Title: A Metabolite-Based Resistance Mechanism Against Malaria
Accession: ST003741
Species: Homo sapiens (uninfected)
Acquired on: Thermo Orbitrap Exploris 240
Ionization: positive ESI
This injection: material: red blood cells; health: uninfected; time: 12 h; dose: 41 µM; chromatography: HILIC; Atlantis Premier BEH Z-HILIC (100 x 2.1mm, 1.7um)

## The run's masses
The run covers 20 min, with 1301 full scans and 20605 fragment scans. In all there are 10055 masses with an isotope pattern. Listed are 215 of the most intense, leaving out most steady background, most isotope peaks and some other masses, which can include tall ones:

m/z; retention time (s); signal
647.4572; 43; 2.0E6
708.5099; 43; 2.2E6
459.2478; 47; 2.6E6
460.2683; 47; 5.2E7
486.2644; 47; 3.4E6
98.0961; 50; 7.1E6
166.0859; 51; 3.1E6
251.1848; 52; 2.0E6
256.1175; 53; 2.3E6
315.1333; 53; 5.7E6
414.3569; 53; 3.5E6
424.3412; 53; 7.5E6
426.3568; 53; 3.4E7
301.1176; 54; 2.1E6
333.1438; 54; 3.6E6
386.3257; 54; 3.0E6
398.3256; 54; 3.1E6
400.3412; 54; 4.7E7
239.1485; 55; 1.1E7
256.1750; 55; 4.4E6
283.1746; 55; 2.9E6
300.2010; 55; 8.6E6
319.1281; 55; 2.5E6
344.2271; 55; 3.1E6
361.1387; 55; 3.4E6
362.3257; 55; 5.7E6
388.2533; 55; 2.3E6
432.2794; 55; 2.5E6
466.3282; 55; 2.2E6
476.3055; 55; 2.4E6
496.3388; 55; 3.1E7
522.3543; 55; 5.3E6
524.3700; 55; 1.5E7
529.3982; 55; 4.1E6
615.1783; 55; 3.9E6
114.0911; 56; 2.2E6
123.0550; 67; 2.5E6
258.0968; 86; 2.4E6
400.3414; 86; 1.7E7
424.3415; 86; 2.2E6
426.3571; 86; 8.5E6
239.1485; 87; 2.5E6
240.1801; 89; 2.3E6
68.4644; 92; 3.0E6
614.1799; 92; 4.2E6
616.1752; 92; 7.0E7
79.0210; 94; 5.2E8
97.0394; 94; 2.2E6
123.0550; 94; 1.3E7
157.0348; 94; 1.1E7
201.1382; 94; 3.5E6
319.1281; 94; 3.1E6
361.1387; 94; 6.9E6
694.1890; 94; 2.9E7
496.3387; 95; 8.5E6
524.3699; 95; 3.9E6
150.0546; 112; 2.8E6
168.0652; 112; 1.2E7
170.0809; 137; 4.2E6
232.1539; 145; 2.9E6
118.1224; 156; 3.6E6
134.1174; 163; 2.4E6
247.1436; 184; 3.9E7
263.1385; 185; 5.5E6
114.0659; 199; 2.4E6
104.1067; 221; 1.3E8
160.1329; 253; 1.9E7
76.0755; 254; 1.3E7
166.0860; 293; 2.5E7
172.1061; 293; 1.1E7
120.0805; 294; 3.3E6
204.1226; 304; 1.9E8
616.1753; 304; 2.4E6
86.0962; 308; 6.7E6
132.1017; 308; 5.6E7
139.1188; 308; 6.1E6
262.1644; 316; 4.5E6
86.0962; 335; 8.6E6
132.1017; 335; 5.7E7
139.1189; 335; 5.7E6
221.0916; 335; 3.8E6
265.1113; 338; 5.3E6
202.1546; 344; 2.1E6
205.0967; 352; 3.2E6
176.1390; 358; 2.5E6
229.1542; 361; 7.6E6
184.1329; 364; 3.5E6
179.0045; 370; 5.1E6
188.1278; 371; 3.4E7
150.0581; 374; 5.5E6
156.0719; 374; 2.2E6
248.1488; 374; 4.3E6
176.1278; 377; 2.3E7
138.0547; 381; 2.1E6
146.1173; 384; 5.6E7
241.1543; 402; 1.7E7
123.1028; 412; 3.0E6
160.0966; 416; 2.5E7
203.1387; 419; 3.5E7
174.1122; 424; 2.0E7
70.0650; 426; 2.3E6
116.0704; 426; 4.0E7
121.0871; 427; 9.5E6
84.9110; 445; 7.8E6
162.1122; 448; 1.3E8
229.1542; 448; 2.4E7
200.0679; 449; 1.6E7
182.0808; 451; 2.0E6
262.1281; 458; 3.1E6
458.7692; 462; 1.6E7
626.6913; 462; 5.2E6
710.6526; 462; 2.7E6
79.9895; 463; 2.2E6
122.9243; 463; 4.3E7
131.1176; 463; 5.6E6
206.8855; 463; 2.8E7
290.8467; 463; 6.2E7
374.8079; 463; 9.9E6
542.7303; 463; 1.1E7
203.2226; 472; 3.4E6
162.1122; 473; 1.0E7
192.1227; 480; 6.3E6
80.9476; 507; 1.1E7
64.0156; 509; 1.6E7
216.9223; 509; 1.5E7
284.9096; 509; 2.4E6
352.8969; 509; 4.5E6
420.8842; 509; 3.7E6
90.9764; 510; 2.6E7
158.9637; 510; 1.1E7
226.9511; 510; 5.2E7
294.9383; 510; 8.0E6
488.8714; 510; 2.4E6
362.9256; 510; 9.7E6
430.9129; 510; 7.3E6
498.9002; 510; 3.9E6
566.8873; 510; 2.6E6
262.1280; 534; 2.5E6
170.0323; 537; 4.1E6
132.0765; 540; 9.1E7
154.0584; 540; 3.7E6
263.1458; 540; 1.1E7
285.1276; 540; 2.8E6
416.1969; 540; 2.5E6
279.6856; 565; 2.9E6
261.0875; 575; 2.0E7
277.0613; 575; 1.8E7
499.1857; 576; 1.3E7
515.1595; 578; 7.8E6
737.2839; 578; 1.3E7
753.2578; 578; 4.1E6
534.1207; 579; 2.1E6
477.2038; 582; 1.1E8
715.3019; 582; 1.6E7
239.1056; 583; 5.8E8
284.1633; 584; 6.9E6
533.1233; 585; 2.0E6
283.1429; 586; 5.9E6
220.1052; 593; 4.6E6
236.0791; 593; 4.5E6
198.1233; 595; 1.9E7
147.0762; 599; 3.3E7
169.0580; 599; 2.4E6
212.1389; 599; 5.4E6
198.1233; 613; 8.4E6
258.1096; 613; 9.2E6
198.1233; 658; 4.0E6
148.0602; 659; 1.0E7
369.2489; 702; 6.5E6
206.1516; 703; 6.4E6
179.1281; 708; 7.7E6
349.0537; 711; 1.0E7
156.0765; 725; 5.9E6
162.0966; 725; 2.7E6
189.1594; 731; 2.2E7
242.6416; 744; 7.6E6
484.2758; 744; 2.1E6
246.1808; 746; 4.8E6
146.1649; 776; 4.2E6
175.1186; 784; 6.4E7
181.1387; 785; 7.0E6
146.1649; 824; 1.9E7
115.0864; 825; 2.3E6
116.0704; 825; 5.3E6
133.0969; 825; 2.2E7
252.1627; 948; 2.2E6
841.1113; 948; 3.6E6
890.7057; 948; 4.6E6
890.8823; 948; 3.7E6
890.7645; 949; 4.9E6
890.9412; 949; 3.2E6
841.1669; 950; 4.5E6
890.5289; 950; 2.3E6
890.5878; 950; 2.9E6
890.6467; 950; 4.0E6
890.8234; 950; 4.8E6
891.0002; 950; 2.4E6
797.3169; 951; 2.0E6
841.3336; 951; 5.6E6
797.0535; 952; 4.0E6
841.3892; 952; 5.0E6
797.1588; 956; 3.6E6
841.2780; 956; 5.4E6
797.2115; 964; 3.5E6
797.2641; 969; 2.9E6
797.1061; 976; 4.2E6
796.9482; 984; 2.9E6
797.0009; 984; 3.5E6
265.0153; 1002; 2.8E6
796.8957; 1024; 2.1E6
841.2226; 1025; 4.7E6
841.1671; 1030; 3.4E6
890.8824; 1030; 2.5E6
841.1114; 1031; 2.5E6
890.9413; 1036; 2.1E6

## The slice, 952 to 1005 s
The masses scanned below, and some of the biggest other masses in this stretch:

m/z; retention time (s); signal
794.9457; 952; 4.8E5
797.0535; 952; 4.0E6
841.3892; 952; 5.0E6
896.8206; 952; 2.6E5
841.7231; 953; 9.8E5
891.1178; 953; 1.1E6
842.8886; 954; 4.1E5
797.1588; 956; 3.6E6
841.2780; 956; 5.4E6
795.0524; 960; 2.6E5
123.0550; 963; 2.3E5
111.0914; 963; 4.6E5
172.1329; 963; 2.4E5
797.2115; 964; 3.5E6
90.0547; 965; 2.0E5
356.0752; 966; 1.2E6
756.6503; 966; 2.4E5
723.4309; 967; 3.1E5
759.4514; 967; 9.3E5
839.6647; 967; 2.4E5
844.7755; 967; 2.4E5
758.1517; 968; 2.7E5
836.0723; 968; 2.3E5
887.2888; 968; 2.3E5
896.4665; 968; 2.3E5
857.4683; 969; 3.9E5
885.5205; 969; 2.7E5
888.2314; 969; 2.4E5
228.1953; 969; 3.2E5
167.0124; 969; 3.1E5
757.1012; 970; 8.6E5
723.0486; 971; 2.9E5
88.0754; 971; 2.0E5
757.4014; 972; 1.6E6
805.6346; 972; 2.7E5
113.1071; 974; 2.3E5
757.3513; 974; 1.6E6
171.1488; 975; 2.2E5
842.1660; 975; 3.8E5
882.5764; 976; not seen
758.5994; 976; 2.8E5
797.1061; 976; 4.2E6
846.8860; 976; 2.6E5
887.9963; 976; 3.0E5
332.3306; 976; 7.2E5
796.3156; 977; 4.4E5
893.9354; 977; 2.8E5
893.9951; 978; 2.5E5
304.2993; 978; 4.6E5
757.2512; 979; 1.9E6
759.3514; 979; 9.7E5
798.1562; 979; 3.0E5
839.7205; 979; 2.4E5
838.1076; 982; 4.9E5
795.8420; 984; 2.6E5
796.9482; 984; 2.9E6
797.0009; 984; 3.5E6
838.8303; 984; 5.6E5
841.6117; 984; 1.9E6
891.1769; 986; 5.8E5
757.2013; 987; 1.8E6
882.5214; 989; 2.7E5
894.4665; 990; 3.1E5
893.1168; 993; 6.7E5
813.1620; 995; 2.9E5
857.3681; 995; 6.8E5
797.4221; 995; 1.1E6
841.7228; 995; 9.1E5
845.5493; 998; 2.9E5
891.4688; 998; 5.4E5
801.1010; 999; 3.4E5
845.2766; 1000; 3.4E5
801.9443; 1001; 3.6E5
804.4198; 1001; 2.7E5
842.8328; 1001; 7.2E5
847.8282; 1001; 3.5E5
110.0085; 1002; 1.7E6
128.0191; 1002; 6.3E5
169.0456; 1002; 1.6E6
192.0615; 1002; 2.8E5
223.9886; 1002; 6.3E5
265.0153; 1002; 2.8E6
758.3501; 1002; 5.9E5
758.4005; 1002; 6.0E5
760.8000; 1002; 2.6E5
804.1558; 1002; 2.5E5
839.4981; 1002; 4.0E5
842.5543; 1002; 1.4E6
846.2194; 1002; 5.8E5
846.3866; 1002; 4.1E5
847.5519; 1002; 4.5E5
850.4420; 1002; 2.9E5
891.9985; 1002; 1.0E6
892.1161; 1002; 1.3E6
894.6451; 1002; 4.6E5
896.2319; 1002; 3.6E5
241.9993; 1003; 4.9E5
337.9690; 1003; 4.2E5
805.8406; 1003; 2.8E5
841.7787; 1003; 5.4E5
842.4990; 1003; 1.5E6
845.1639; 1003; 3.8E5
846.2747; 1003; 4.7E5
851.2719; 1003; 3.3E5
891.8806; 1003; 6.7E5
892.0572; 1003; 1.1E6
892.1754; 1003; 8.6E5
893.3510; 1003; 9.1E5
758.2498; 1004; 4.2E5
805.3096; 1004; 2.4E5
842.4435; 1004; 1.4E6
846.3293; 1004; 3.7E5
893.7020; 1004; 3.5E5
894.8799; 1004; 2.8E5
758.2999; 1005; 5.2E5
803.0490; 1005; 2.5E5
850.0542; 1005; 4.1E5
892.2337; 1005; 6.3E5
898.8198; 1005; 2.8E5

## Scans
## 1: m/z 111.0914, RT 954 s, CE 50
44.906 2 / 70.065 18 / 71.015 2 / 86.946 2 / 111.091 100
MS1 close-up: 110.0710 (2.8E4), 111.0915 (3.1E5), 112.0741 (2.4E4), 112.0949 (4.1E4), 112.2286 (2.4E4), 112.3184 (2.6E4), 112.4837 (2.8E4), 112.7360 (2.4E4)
Ion formula C6H11N2+; adduct and structure open.
Peak formulas, by exact mass:
  111.091: C6H11N2+ precursor
  70.065: C4H8N+ (C2H3N lost)

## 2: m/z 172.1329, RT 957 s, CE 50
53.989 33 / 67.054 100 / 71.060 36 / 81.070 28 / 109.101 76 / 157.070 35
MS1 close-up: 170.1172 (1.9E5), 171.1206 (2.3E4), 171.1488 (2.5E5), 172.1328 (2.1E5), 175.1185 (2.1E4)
Ion formula C9H18NO2+; adduct and structure open.
Peak formulas, by exact mass:
  109.101: C8H13+ (CH5NO2 lost)
  81.070: C6H9+ (C3H9NO2 lost)
  67.054: C5H7+ (C4H11NO2 lost)

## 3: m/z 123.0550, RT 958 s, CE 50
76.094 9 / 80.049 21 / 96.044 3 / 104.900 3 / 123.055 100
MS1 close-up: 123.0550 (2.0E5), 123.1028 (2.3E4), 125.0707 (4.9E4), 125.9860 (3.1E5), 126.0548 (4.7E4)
Ion C6H7N2O+, likely [M+H]+ of C6H6N2O; structure open.
Peak formulas, by exact mass:
  123.055: C6H7N2O+ precursor
  96.044: C5H6NO+ (HCN lost)
  80.049: C5H6N+ (HNCO lost)

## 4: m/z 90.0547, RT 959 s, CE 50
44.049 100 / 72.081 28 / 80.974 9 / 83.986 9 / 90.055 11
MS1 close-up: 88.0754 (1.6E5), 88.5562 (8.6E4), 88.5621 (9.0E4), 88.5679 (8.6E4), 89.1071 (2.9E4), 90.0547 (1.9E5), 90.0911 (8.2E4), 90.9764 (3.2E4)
Ion formula C3H8NO2+; adduct and structure open.
Peak formulas, by exact mass:
  90.055: C3H8NO2+ precursor
  44.049: C2H6N+ (CH2O2 lost)
Possible structures for C3H7NO2 [M+H]+ (probability):
  Alanine, CC(N)C(=O)O: 0.07
  Sarcosine, CNCC(=O)O: 0.04
  beta-Alanine, NCCC(=O)O: 0.03
  none of these: 0.86

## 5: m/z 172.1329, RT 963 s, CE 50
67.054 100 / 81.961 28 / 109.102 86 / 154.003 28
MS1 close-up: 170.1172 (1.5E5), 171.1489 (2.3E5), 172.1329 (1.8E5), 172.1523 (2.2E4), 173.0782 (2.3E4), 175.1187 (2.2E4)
Ion formula C9H18NO2+; adduct and structure open.
Peak formulas, by exact mass:
  109.102: C8H13+ (CH5NO2 lost)
  67.054: C5H7+ (C4H11NO2 lost)

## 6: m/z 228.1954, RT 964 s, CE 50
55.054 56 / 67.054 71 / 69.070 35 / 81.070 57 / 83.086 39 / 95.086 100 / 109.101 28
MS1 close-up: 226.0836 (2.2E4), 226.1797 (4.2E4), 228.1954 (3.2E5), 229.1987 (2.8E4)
Ion formula C13H26NO2+; adduct and structure open.
Peak formulas, by exact mass:
  109.101: C8H13+ (C5H13NO2 lost)
  95.086: C7H11+ (C6H15NO2 lost)
  83.086: C6H11+ (C7H15NO2 lost)
  81.070: C6H9+ (C7H17NO2 lost)
  69.070: C5H9+ (C8H17NO2 lost)
  67.054: C5H7+ (C8H19NO2 lost)
  55.054: C4H7+ (C9H19NO2 lost)

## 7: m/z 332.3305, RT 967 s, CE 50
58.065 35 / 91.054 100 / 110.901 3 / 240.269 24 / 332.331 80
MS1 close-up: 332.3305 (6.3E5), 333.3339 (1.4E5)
[M]+ of C23H42N: Benzyl-dimethyl-tetradecylammonium, CCCCCCCCCCCCCC[N+](C)(C)Cc1ccccc1, or an isomer much like it.
Peak formulas, by exact mass:
  332.331: C23H42N+ precursor
  240.269: C16H34N+ (C7H8 lost)
  91.054: C7H7+
  58.065: C3H8N+

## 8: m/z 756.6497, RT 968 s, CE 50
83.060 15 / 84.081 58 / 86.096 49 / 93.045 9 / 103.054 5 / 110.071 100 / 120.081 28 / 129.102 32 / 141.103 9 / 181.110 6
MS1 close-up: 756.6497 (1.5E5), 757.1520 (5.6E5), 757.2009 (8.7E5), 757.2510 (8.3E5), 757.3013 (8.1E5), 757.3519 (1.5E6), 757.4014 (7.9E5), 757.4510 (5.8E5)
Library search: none. Formula: undetermined. Fragments with one fitting formula: 129.102 C6H13N2O+, 120.081 C8H10N+, 110.071 C5H8N3+, 103.054 C8H7+, 93.045 C5H5N2+, 86.096 C5H12N+, 84.081 C5H10N+, 83.060 C4H7N2+. Possible markers: 120.081 (phenylalanine immonium), 110.071 (histidine immonium), 86.096 (leucine or isoleucine immonium). The spectrum may be mixed.

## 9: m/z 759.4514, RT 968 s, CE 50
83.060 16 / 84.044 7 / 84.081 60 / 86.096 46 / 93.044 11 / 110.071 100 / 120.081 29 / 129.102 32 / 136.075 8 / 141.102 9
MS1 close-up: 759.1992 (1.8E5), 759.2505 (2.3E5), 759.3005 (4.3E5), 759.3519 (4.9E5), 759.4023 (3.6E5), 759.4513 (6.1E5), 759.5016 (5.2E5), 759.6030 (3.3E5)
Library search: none. Formula: undetermined. Fragments with one fitting formula: 141.102 C7H13N2O+, 136.075 C8H10NO+, 129.102 C6H13N2O+, 120.081 C8H10N+, 110.071 C5H8N3+, 93.044 C5H5N2+, 86.096 C5H12N+, 84.081 C5H10N+, 84.044 C4H6NO+, 83.060 C4H7N2+. Possible markers: 120.081 (phenylalanine immonium), 110.071 (histidine immonium), 86.096 (leucine or isoleucine immonium). The spectrum may be mixed.

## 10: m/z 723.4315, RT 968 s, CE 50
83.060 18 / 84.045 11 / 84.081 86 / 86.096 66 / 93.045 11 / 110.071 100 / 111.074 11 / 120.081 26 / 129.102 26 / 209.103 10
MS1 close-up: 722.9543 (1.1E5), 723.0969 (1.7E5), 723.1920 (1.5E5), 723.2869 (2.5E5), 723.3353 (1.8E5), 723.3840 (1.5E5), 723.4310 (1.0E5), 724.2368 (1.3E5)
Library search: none. Candidate ion formulas, none certain: C40H59N4O8+, score 0.08. Fragments with one fitting formula: 129.102 C6H13N2O+, 120.081 C8H10N+, 110.071 C5H8N3+, 93.045 C5H5N2+, 86.096 C5H12N+, 84.081 C5H10N+, 84.045 C4H6NO+, 83.060 C4H7N2+. Possible markers: 120.081 (phenylalanine immonium), 110.071 (histidine immonium), 86.096 (leucine or isoleucine immonium). The spectrum may be mixed.

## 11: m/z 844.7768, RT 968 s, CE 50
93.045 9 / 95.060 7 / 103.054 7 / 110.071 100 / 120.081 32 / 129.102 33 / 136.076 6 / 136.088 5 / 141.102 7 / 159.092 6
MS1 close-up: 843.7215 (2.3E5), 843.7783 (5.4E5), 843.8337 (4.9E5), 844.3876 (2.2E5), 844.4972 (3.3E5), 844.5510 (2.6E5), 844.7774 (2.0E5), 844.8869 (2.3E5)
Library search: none. Formula: undetermined. Fragments with one fitting formula: 159.092 C10H11N2+, 141.102 C7H13N2O+, 136.076 C8H10NO+, 129.102 C6H13N2O+, 120.081 C8H10N+, 110.071 C5H8N3+, 103.054 C8H7+, 95.060 C5H7N2+, 93.045 C5H5N2+. Possible markers: 120.081 (phenylalanine immonium), 110.071 (histidine immonium). The spectrum may be mixed.

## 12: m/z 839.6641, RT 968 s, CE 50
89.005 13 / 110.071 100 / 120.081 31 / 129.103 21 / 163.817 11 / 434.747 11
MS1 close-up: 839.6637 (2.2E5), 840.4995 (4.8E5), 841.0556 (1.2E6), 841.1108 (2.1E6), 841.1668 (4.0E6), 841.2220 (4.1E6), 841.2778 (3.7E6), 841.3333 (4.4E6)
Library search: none. Formula: undetermined. Fragments with one fitting formula: 120.081 C8H10N+, 110.071 C5H8N3+. Possible markers: 120.081 (phenylalanine immonium), 110.071 (histidine immonium). The spectrum may be mixed.

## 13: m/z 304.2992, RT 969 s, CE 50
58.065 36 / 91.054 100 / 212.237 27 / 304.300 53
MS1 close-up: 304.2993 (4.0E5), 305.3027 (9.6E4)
[M]+ of C21H38N: Benzododecinium, CCCCCCCCCCCC[N+](C)(C)Cc1ccccc1, or an isomer much like it.
Peak formulas, by exact mass:
  304.300: C21H38N+ precursor
  212.237: C14H30N+ (C7H8 lost)
  91.054: C7H7+
  58.065: C3H8N+

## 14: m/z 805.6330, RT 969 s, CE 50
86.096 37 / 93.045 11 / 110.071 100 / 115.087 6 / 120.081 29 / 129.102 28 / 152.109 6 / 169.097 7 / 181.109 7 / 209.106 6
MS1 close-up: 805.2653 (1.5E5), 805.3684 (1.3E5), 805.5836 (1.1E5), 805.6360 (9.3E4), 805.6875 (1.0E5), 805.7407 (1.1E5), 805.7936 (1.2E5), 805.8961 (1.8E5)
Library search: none. Formula: undetermined. Fragments with one fitting formula: 169.097 C8H13N2O2+, 129.102 C6H13N2O+, 120.081 C8H10N+, 115.087 C5H11N2O+, 110.071 C5H8N3+, 86.096 C5H12N+. Possible markers: 120.081 (phenylalanine immonium), 110.071 (histidine immonium), 86.096 (leucine or isoleucine immonium). The spectrum may be mixed.

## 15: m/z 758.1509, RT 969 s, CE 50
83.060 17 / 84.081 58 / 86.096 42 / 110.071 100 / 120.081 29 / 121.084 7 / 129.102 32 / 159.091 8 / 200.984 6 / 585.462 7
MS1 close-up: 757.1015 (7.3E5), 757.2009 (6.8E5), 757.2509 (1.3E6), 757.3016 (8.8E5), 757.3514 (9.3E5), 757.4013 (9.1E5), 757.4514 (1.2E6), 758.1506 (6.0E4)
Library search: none. Formula: undetermined. Fragments with one fitting formula: 159.091 C10H11N2+, 129.102 C6H13N2O+, 120.081 C8H10N+, 110.071 C5H8N3+, 86.096 C5H12N+, 84.081 C5H10N+, 83.060 C4H7N2+. Possible markers: 120.081 (phenylalanine immonium), 110.071 (histidine immonium), 86.096 (leucine or isoleucine immonium). The spectrum may be mixed.

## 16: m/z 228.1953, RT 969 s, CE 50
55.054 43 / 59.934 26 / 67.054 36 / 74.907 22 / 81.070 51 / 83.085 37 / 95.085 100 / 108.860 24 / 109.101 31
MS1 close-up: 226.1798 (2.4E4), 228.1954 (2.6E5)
Ion formula C13H26NO2+; adduct and structure open.
Peak formulas, by exact mass:
  109.101: C8H13+ (C5H13NO2 lost)
  95.085: C7H11+ (C6H15NO2 lost)
  83.085: C6H11+ (C7H15NO2 lost)
  81.070: C6H9+ (C7H17NO2 lost)
  67.054: C5H7+ (C8H19NO2 lost)
  55.054: C4H7+ (C9H19NO2 lost)

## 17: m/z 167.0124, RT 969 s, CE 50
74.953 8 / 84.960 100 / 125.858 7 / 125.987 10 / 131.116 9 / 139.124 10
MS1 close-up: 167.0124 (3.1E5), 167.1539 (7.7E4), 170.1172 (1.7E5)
Likely inorganic or metal-containing ion.

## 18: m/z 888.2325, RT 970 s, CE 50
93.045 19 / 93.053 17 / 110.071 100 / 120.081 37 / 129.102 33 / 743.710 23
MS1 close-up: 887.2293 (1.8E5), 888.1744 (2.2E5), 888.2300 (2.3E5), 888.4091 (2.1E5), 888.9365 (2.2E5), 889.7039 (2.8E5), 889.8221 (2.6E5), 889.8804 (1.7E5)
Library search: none. Formula: undetermined. Fragments with one fitting formula: 129.102 C6H13N2O+, 120.081 C8H10N+, 110.071 C5H8N3+, 93.045 C5H5N2+. Possible markers: 120.081 (phenylalanine immonium), 110.071 (histidine immonium). The spectrum may be mixed.

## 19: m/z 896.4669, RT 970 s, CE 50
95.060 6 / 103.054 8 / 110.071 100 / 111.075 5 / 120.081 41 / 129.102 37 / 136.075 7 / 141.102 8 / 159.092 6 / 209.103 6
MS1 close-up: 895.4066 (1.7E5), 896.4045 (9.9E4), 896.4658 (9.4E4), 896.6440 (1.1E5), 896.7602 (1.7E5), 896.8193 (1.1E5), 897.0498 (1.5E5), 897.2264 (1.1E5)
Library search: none. Formula: undetermined. Fragments with one fitting formula: 141.102 C7H13N2O+, 136.075 C8H10NO+, 129.102 C6H13N2O+, 120.081 C8H10N+, 110.071 C5H8N3+, 103.054 C8H7+, 95.060 C5H7N2+. Possible markers: 120.081 (phenylalanine immonium), 110.071 (histidine immonium). The spectrum may be mixed.

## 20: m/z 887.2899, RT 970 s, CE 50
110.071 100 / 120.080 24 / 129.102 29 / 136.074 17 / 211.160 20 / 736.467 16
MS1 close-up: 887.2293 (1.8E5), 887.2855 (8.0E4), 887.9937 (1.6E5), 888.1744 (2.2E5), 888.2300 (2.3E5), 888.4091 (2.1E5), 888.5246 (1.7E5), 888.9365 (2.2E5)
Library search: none. Formula: undetermined. Fragments with one fitting formula: 129.102 C6H13N2O+, 120.080 C8H10N+, 110.071 C5H8N3+. Possible markers: 120.080 (phenylalanine immonium), 110.071 (histidine immonium). The spectrum may be mixed.

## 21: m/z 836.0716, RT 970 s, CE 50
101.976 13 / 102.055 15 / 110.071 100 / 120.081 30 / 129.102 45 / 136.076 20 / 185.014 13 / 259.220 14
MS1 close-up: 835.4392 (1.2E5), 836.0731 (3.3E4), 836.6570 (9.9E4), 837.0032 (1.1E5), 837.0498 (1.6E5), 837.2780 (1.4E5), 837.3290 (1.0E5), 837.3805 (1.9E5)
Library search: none. Formula: undetermined. Fragments with one fitting formula: 136.076 C8H10NO+, 129.102 C6H13N2O+, 120.081 C8H10N+, 110.071 C5H8N3+, 102.055 C4H8NO2+. Possible markers: 136.076 (tyrosine immonium), 120.081 (phenylalanine immonium), 110.071 (histidine immonium). The spectrum may be mixed.

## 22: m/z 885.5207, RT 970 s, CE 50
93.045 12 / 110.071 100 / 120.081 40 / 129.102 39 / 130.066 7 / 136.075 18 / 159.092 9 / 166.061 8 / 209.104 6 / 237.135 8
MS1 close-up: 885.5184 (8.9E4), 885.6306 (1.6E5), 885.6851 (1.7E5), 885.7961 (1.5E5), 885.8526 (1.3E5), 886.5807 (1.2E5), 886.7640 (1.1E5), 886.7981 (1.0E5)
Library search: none. Formula: undetermined. Fragments with one fitting formula: 159.092 C10H11N2+, 136.075 C8H10NO+, 129.102 C6H13N2O+, 120.081 C8H10N+, 110.071 C5H8N3+, 93.045 C5H5N2+. Possible markers: 136.075 (tyrosine immonium), 120.081 (phenylalanine immonium), 110.071 (histidine immonium). The spectrum may be mixed.

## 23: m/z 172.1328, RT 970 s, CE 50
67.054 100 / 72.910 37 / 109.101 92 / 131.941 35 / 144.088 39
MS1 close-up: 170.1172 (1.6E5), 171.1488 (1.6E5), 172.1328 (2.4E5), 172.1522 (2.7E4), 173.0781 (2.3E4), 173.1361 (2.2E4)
Ion formula C9H18NO2+; adduct and structure open.
Peak formulas, by exact mass:
  109.101: C8H13+ (CH5NO2 lost)
  67.054: C5H7+ (C4H11NO2 lost)

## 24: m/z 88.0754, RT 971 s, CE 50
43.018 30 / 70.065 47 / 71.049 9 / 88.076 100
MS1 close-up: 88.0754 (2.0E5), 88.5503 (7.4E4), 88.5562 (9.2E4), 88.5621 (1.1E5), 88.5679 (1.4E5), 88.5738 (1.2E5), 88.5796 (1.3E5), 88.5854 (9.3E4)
Ion C4H10NO+, likely [M+H]+ of C4H9NO; structure open.
Peak formulas, by exact mass:
  88.076: C4H10NO+ precursor
  71.049: C4H7O+ (NH3 lost)
  70.065: C4H8N+ (H2O lost)
  43.018: C2H3O+ (C2H7N lost)
Possible structures for C4H9NO [M+H]+ (probability):
  3-aminobutan-2-one, CC(=O)C(C)N: 0.23
  4-iminobutan-2-ol, CC(O)CC=N: 0.03
  none of these: 0.74

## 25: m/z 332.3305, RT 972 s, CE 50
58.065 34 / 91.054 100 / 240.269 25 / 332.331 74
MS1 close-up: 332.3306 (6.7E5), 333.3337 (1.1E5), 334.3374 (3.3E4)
[M]+ of C23H42N: Benzyl-dimethyl-tetradecylammonium, CCCCCCCCCCCCCC[N+](C)(C)Cc1ccccc1, or an isomer much like it.
Peak formulas, by exact mass:
  332.331: C23H42N+ precursor
  240.269: C16H34N+ (C7H8 lost)
  91.054: C7H7+
  58.065: C3H8N+

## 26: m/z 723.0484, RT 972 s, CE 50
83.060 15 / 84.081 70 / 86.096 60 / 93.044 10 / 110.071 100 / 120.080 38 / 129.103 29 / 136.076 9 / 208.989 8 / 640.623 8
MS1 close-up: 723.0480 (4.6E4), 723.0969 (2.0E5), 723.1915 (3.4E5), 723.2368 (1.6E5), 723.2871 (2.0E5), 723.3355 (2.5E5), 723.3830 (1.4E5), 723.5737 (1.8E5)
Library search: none. Formula: undetermined. Fragments with one fitting formula: 136.076 C8H10NO+, 129.103 C6H13N2O+, 120.080 C8H10N+, 110.071 C5H8N3+, 93.044 C5H5N2+, 86.096 C5H12N+, 84.081 C5H10N+, 83.060 C4H7N2+. Possible markers: 120.080 (phenylalanine immonium), 110.071 (histidine immonium), 86.096 (leucine or isoleucine immonium). The spectrum may be mixed.

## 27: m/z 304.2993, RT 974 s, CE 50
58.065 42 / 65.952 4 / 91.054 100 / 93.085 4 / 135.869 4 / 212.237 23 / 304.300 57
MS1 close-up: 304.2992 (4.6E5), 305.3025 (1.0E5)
Ion formula C21H38N+; adduct and structure open.
Peak formulas, by exact mass:
  304.300: C21H38N+ precursor
  212.237: C14H30N+ (C7H8 lost)
  91.054: C7H7+
  58.065: C3H8N+

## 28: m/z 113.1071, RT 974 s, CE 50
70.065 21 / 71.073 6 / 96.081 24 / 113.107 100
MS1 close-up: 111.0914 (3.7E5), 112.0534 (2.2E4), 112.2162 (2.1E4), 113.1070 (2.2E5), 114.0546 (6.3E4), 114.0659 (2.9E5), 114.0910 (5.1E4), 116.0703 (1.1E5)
Ion C6H13N2+, likely [M+H]+ of C6H12N2; structure open.
Peak formulas, by exact mass:
  113.107: C6H13N2+ precursor
  96.081: C6H10N+ (NH3 lost)
  70.065: C4H8N+ (C2H5N lost)

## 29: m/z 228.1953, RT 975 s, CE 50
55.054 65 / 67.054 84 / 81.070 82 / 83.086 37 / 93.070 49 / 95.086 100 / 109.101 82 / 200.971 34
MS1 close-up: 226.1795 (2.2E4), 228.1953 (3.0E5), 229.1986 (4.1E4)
Ion formula C13H26NO2+; adduct and structure open.
Peak formulas, by exact mass:
  109.101: C8H13+ (C5H13NO2 lost)
  95.086: C7H11+ (C6H15NO2 lost)
  93.070: C7H9+
  83.086: C6H11+ (C7H15NO2 lost)
  81.070: C6H9+ (C7H17NO2 lost)
  67.054: C5H7+ (C8H19NO2 lost)
  55.054: C4H7+ (C9H19NO2 lost)

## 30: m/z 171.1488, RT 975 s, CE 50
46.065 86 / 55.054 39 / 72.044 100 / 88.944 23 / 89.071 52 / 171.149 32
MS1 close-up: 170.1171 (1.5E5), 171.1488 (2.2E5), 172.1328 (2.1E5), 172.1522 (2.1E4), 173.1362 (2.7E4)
Ion C9H19N2O+, likely [M+H]+ of C9H18N2O; structure open. Likely class: Organic carbonic acids and derivatives.
Peak formulas, by exact mass:
  171.149: C9H19N2O+ precursor
  89.071: C3H9N2O+ (C6H10 lost)
  72.044: C3H6NO+ (C6H13N lost)
  55.054: C4H7+ (C5H12N2O lost)
  46.065: C2H8N+ (C7H11NO lost)
Possible structures for C9H18N2O [M+H]+ (probability):
  3-Cyclohexyl-1,1-dimethylurea, CN(C)C(=O)NC1CCCCC1: 0.31
  none of these: 0.69

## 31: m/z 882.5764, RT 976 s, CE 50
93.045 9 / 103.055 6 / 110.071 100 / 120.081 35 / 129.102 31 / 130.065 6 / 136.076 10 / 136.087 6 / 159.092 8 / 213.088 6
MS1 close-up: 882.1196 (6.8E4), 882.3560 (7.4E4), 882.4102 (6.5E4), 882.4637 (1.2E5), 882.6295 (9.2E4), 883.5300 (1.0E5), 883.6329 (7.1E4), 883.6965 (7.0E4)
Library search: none. Formula: undetermined. Fragments with one fitting formula: 159.092 C10H11N2+, 136.076 C8H10NO+, 130.065 C9H8N+, 129.102 C6H13N2O+, 120.081 C8H10N+, 110.071 C5H8N3+, 93.045 C5H5N2+. Possible markers: 120.081 (phenylalanine immonium), 110.071 (histidine immonium).

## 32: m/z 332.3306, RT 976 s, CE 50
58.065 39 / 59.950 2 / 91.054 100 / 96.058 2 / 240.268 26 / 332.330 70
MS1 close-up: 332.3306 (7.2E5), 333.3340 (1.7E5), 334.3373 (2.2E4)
Ion formula C23H42N+; adduct and structure open.
Peak formulas, by exact mass:
  332.330: C23H42N+ precursor
  240.268: C16H34N+ (C7H8 lost)
  91.054: C7H7+
  58.065: C3H8N+

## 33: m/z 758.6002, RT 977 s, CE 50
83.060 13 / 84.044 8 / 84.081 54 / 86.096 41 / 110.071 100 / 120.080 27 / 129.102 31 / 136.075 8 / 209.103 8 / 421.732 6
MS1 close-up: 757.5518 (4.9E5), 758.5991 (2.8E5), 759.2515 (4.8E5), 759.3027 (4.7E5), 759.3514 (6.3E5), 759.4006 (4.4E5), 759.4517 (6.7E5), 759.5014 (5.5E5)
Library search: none. Formula: undetermined. Fragments with one fitting formula: 136.075 C8H10NO+, 129.102 C6H13N2O+, 120.080 C8H10N+, 110.071 C5H8N3+, 86.096 C5H12N+, 84.081 C5H10N+, 84.044 C4H6NO+, 83.060 C4H7N2+. Possible markers: 120.080 (phenylalanine immonium), 110.071 (histidine immonium), 86.096 (leucine or isoleucine immonium). The spectrum may be mixed.

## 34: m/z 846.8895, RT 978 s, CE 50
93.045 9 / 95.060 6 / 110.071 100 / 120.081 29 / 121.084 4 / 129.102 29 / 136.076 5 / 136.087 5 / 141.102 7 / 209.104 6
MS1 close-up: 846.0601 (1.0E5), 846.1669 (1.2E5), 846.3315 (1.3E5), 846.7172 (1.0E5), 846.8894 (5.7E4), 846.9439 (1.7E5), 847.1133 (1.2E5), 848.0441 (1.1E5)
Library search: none. Formula: undetermined. Fragments with one fitting formula: 141.102 C7H13N2O+, 136.076 C8H10NO+, 129.102 C6H13N2O+, 120.081 C8H10N+, 110.071 C5H8N3+, 95.060 C5H7N2+, 93.045 C5H5N2+. Possible markers: 120.081 (phenylalanine immonium), 110.071 (histidine immonium). The spectrum may be mixed.

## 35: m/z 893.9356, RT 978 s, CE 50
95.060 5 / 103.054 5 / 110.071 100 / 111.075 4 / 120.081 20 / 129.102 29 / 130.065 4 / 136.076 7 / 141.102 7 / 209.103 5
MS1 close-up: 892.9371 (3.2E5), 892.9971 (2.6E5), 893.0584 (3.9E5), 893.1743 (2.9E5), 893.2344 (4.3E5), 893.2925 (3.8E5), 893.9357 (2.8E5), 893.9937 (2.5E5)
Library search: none. Formula: undetermined. Fragments with one fitting formula: 141.102 C7H13N2O+, 136.076 C8H10NO+, 129.102 C6H13N2O+, 120.081 C8H10N+, 110.071 C5H8N3+, 103.054 C8H7+, 95.060 C5H7N2+. Possible markers: 120.081 (phenylalanine immonium), 110.071 (histidine immonium). The spectrum may be mixed.

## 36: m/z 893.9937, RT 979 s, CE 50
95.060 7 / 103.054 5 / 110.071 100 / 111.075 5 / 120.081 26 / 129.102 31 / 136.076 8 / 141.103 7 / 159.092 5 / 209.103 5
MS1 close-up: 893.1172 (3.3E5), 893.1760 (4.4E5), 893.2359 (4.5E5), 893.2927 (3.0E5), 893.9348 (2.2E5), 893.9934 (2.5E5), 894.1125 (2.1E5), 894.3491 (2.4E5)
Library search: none. Formula: undetermined. Fragments with one fitting formula: 141.103 C7H13N2O+, 136.076 C8H10NO+, 129.102 C6H13N2O+, 120.081 C8H10N+, 110.071 C5H8N3+, 95.060 C5H7N2+. Possible markers: 120.081 (phenylalanine immonium), 110.071 (histidine immonium). The spectrum may be mixed.

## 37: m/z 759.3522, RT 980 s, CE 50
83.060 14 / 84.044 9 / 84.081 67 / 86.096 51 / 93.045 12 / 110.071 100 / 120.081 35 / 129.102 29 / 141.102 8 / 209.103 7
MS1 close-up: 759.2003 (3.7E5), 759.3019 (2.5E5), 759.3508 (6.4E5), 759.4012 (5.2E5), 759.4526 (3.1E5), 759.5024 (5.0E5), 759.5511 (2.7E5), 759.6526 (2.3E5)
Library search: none. Candidate ion formulas, none certain: C29H56N6O15P+, score 0.28. Fragments with one fitting formula: 141.102 C7H13N2O+, 129.102 C6H13N2O+, 120.081 C8H10N+, 110.071 C5H8N3+, 93.045 C5H5N2+, 86.096 C5H12N+, 84.081 C5H10N+, 84.044 C4H6NO+, 83.060 C4H7N2+. Possible markers: 120.081 (phenylalanine immonium), 110.071 (histidine immonium), 86.096 (leucine or isoleucine immonium). The spectrum may be mixed.

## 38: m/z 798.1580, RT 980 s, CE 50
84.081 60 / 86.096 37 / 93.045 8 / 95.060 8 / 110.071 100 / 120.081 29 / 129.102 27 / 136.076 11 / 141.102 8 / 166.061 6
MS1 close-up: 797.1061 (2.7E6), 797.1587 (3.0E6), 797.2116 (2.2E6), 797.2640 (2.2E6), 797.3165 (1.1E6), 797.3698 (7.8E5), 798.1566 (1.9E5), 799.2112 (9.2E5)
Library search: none. Formula: undetermined. Fragments with one fitting formula: 141.102 C7H13N2O+, 129.102 C6H13N2O+, 120.081 C8H10N+, 110.071 C5H8N3+, 95.060 C5H7N2+, 93.045 C5H5N2+, 86.096 C5H12N+, 84.081 C5H10N+. Possible markers: 120.081 (phenylalanine immonium), 110.071 (histidine immonium), 86.096 (leucine or isoleucine immonium). The spectrum may be mixed.

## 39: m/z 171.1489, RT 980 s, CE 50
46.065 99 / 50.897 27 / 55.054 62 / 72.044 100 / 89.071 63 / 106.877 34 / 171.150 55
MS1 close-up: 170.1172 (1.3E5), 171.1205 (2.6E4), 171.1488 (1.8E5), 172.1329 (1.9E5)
[M+H]+ of C9H18N2O, probably 3-Cyclohexyl-1,1-dimethylurea, CN(C)C(=O)NC1CCCCC1.
Peak formulas, by exact mass:
  171.150: C9H19N2O+ precursor
  89.071: C3H9N2O+ (C6H10 lost)
  72.044: C3H6NO+ (C6H13N lost)
  55.054: C4H7+ (C5H12N2O lost)
  46.065: C2H8N+ (C7H11NO lost)
Possible structures for C9H18N2O [M+H]+ (probability):
  3-Cyclohexyl-1,1-dimethylurea, CN(C)C(=O)NC1CCCCC1: 0.90
  none of these: 0.10

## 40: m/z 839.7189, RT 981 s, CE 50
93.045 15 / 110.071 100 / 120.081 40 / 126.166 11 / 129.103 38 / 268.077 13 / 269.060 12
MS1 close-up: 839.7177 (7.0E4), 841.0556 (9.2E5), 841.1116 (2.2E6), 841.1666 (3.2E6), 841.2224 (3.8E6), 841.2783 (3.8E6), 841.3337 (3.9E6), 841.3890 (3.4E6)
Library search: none. Formula: undetermined. Fragments with one fitting formula: 120.081 C8H10N+, 110.071 C5H8N3+, 93.045 C5H5N2+. Possible markers: 120.081 (phenylalanine immonium), 110.071 (histidine immonium). The spectrum may be mixed.

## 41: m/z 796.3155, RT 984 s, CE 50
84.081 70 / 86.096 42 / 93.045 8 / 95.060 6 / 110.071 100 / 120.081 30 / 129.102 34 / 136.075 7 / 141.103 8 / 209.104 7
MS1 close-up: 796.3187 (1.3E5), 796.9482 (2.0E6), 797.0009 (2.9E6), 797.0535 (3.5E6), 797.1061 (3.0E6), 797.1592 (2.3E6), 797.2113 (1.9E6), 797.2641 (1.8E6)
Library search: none. Formula: undetermined. Fragments with one fitting formula: 136.075 C8H10NO+, 129.102 C6H13N2O+, 120.081 C8H10N+, 110.071 C5H8N3+, 95.060 C5H7N2+, 93.045 C5H5N2+, 86.096 C5H12N+, 84.081 C5H10N+. Possible markers: 120.081 (phenylalanine immonium), 110.071 (histidine immonium), 86.096 (leucine or isoleucine immonium). The spectrum may be mixed.

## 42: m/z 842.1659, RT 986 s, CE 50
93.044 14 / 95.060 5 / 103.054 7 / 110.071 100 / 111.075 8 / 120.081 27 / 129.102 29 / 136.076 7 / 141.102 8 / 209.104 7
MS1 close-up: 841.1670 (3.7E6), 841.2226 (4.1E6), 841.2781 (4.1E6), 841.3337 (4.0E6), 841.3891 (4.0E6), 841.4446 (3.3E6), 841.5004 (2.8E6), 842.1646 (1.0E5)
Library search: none. Formula: undetermined. Fragments with one fitting formula: 141.102 C7H13N2O+, 136.076 C8H10NO+, 129.102 C6H13N2O+, 120.081 C8H10N+, 110.071 C5H8N3+, 103.054 C8H7+, 93.044 C5H5N2+. Possible markers: 120.081 (phenylalanine immonium), 110.071 (histidine immonium). The spectrum may be mixed.

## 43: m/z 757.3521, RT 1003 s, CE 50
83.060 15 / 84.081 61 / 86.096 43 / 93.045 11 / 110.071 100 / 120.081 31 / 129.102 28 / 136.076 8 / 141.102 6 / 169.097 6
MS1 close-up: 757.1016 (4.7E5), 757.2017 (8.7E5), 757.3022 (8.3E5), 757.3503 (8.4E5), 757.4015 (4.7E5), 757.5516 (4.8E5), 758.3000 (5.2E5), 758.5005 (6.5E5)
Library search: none. Formula: undetermined. Fragments with one fitting formula: 169.097 C8H13N2O2+, 141.102 C7H13N2O+, 136.076 C8H10NO+, 129.102 C6H13N2O+, 120.081 C8H10N+, 110.071 C5H8N3+, 93.045 C5H5N2+, 86.096 C5H12N+, 84.081 C5H10N+, 83.060 C4H7N2+. Possible markers: 120.081 (phenylalanine immonium), 110.071 (histidine immonium), 86.096 (leucine or isoleucine immonium). The spectrum may be mixed.

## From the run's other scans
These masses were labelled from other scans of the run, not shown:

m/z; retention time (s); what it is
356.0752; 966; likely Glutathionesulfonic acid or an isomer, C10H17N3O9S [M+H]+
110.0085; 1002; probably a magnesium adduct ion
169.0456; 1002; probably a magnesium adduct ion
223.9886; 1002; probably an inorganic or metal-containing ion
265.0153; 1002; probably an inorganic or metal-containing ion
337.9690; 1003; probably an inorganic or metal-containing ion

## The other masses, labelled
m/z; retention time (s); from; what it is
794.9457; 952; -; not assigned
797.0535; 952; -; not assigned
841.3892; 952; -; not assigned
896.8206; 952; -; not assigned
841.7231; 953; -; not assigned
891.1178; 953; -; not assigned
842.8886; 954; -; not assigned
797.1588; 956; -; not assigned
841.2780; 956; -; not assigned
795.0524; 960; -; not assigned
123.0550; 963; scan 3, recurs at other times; probably C6H6N2O [M+H]+ (perhaps background, or a peak's tail)
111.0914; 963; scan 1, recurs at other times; C6H11N2+ (perhaps background, or a peak's tail)
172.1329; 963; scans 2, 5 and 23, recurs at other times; C9H18NO2+ (perhaps background, or a peak's tail)
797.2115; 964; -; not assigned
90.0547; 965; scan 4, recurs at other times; C3H8NO2+ (perhaps background, or a peak's tail)
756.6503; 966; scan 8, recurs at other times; not assigned (perhaps background, or a peak's tail)
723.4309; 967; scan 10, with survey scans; probably an isotope peak of 723.0966
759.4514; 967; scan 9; not assigned
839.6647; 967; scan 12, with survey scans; probably an isotope peak of 839.3325
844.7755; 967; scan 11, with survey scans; probably an isotope peak of 843.7783
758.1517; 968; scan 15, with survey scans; probably an isotope peak of 757.1512
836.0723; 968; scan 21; not assigned
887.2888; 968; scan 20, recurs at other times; not assigned (perhaps background, or a peak's tail)
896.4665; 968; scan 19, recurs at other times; not assigned (perhaps background, or a peak's tail)
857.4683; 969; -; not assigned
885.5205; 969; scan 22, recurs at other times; not assigned (perhaps background, or a peak's tail)
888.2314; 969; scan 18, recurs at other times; not assigned (perhaps background, or a peak's tail)
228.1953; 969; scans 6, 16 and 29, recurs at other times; C13H26NO2+ (perhaps background, or a peak's tail)
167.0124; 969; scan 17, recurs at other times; probably an inorganic or metal-containing ion (perhaps background, or a peak's tail)
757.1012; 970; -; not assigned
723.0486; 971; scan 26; not assigned
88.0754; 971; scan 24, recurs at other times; probably C4H9NO [M+H]+ (perhaps background, or a peak's tail)
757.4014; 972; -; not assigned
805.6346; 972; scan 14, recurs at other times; not assigned (perhaps background, or a peak's tail)
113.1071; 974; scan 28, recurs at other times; probably C6H12N2 [M+H]+ (perhaps background, or a peak's tail)
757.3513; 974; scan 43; not assigned
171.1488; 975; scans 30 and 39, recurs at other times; likely 3-Cyclohexyl-1,1-dimethylurea, C9H18N2O [M+H]+ (perhaps background, or a peak's tail)
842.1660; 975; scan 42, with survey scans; probably an isotope peak of 841.1669
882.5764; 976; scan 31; not assigned
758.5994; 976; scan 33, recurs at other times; not assigned (perhaps background, or a peak's tail)
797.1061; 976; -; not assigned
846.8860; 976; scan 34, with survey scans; probably an isotope peak of 846.5576
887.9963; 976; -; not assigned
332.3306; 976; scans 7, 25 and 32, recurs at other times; Benzyl-dimethyl-tetradecylammonium or an isomer, C23H42N [M]+, usually a lab contaminant (perhaps background, or a peak's tail)
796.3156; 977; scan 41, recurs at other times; not assigned (perhaps background, or a peak's tail)
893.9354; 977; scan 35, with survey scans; probably an isotope peak of 890.9412
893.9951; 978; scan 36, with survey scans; probably an isotope peak of 891.9975
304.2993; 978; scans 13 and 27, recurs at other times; Benzododecinium or an isomer, C21H38N [M]+, usually a lab contaminant (perhaps background, or a peak's tail)
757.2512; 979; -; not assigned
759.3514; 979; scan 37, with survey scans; probably an isotope peak of 757.3513
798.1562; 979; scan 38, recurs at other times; not assigned (perhaps background, or a peak's tail)
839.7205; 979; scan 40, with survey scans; probably an isotope peak of 839.0519
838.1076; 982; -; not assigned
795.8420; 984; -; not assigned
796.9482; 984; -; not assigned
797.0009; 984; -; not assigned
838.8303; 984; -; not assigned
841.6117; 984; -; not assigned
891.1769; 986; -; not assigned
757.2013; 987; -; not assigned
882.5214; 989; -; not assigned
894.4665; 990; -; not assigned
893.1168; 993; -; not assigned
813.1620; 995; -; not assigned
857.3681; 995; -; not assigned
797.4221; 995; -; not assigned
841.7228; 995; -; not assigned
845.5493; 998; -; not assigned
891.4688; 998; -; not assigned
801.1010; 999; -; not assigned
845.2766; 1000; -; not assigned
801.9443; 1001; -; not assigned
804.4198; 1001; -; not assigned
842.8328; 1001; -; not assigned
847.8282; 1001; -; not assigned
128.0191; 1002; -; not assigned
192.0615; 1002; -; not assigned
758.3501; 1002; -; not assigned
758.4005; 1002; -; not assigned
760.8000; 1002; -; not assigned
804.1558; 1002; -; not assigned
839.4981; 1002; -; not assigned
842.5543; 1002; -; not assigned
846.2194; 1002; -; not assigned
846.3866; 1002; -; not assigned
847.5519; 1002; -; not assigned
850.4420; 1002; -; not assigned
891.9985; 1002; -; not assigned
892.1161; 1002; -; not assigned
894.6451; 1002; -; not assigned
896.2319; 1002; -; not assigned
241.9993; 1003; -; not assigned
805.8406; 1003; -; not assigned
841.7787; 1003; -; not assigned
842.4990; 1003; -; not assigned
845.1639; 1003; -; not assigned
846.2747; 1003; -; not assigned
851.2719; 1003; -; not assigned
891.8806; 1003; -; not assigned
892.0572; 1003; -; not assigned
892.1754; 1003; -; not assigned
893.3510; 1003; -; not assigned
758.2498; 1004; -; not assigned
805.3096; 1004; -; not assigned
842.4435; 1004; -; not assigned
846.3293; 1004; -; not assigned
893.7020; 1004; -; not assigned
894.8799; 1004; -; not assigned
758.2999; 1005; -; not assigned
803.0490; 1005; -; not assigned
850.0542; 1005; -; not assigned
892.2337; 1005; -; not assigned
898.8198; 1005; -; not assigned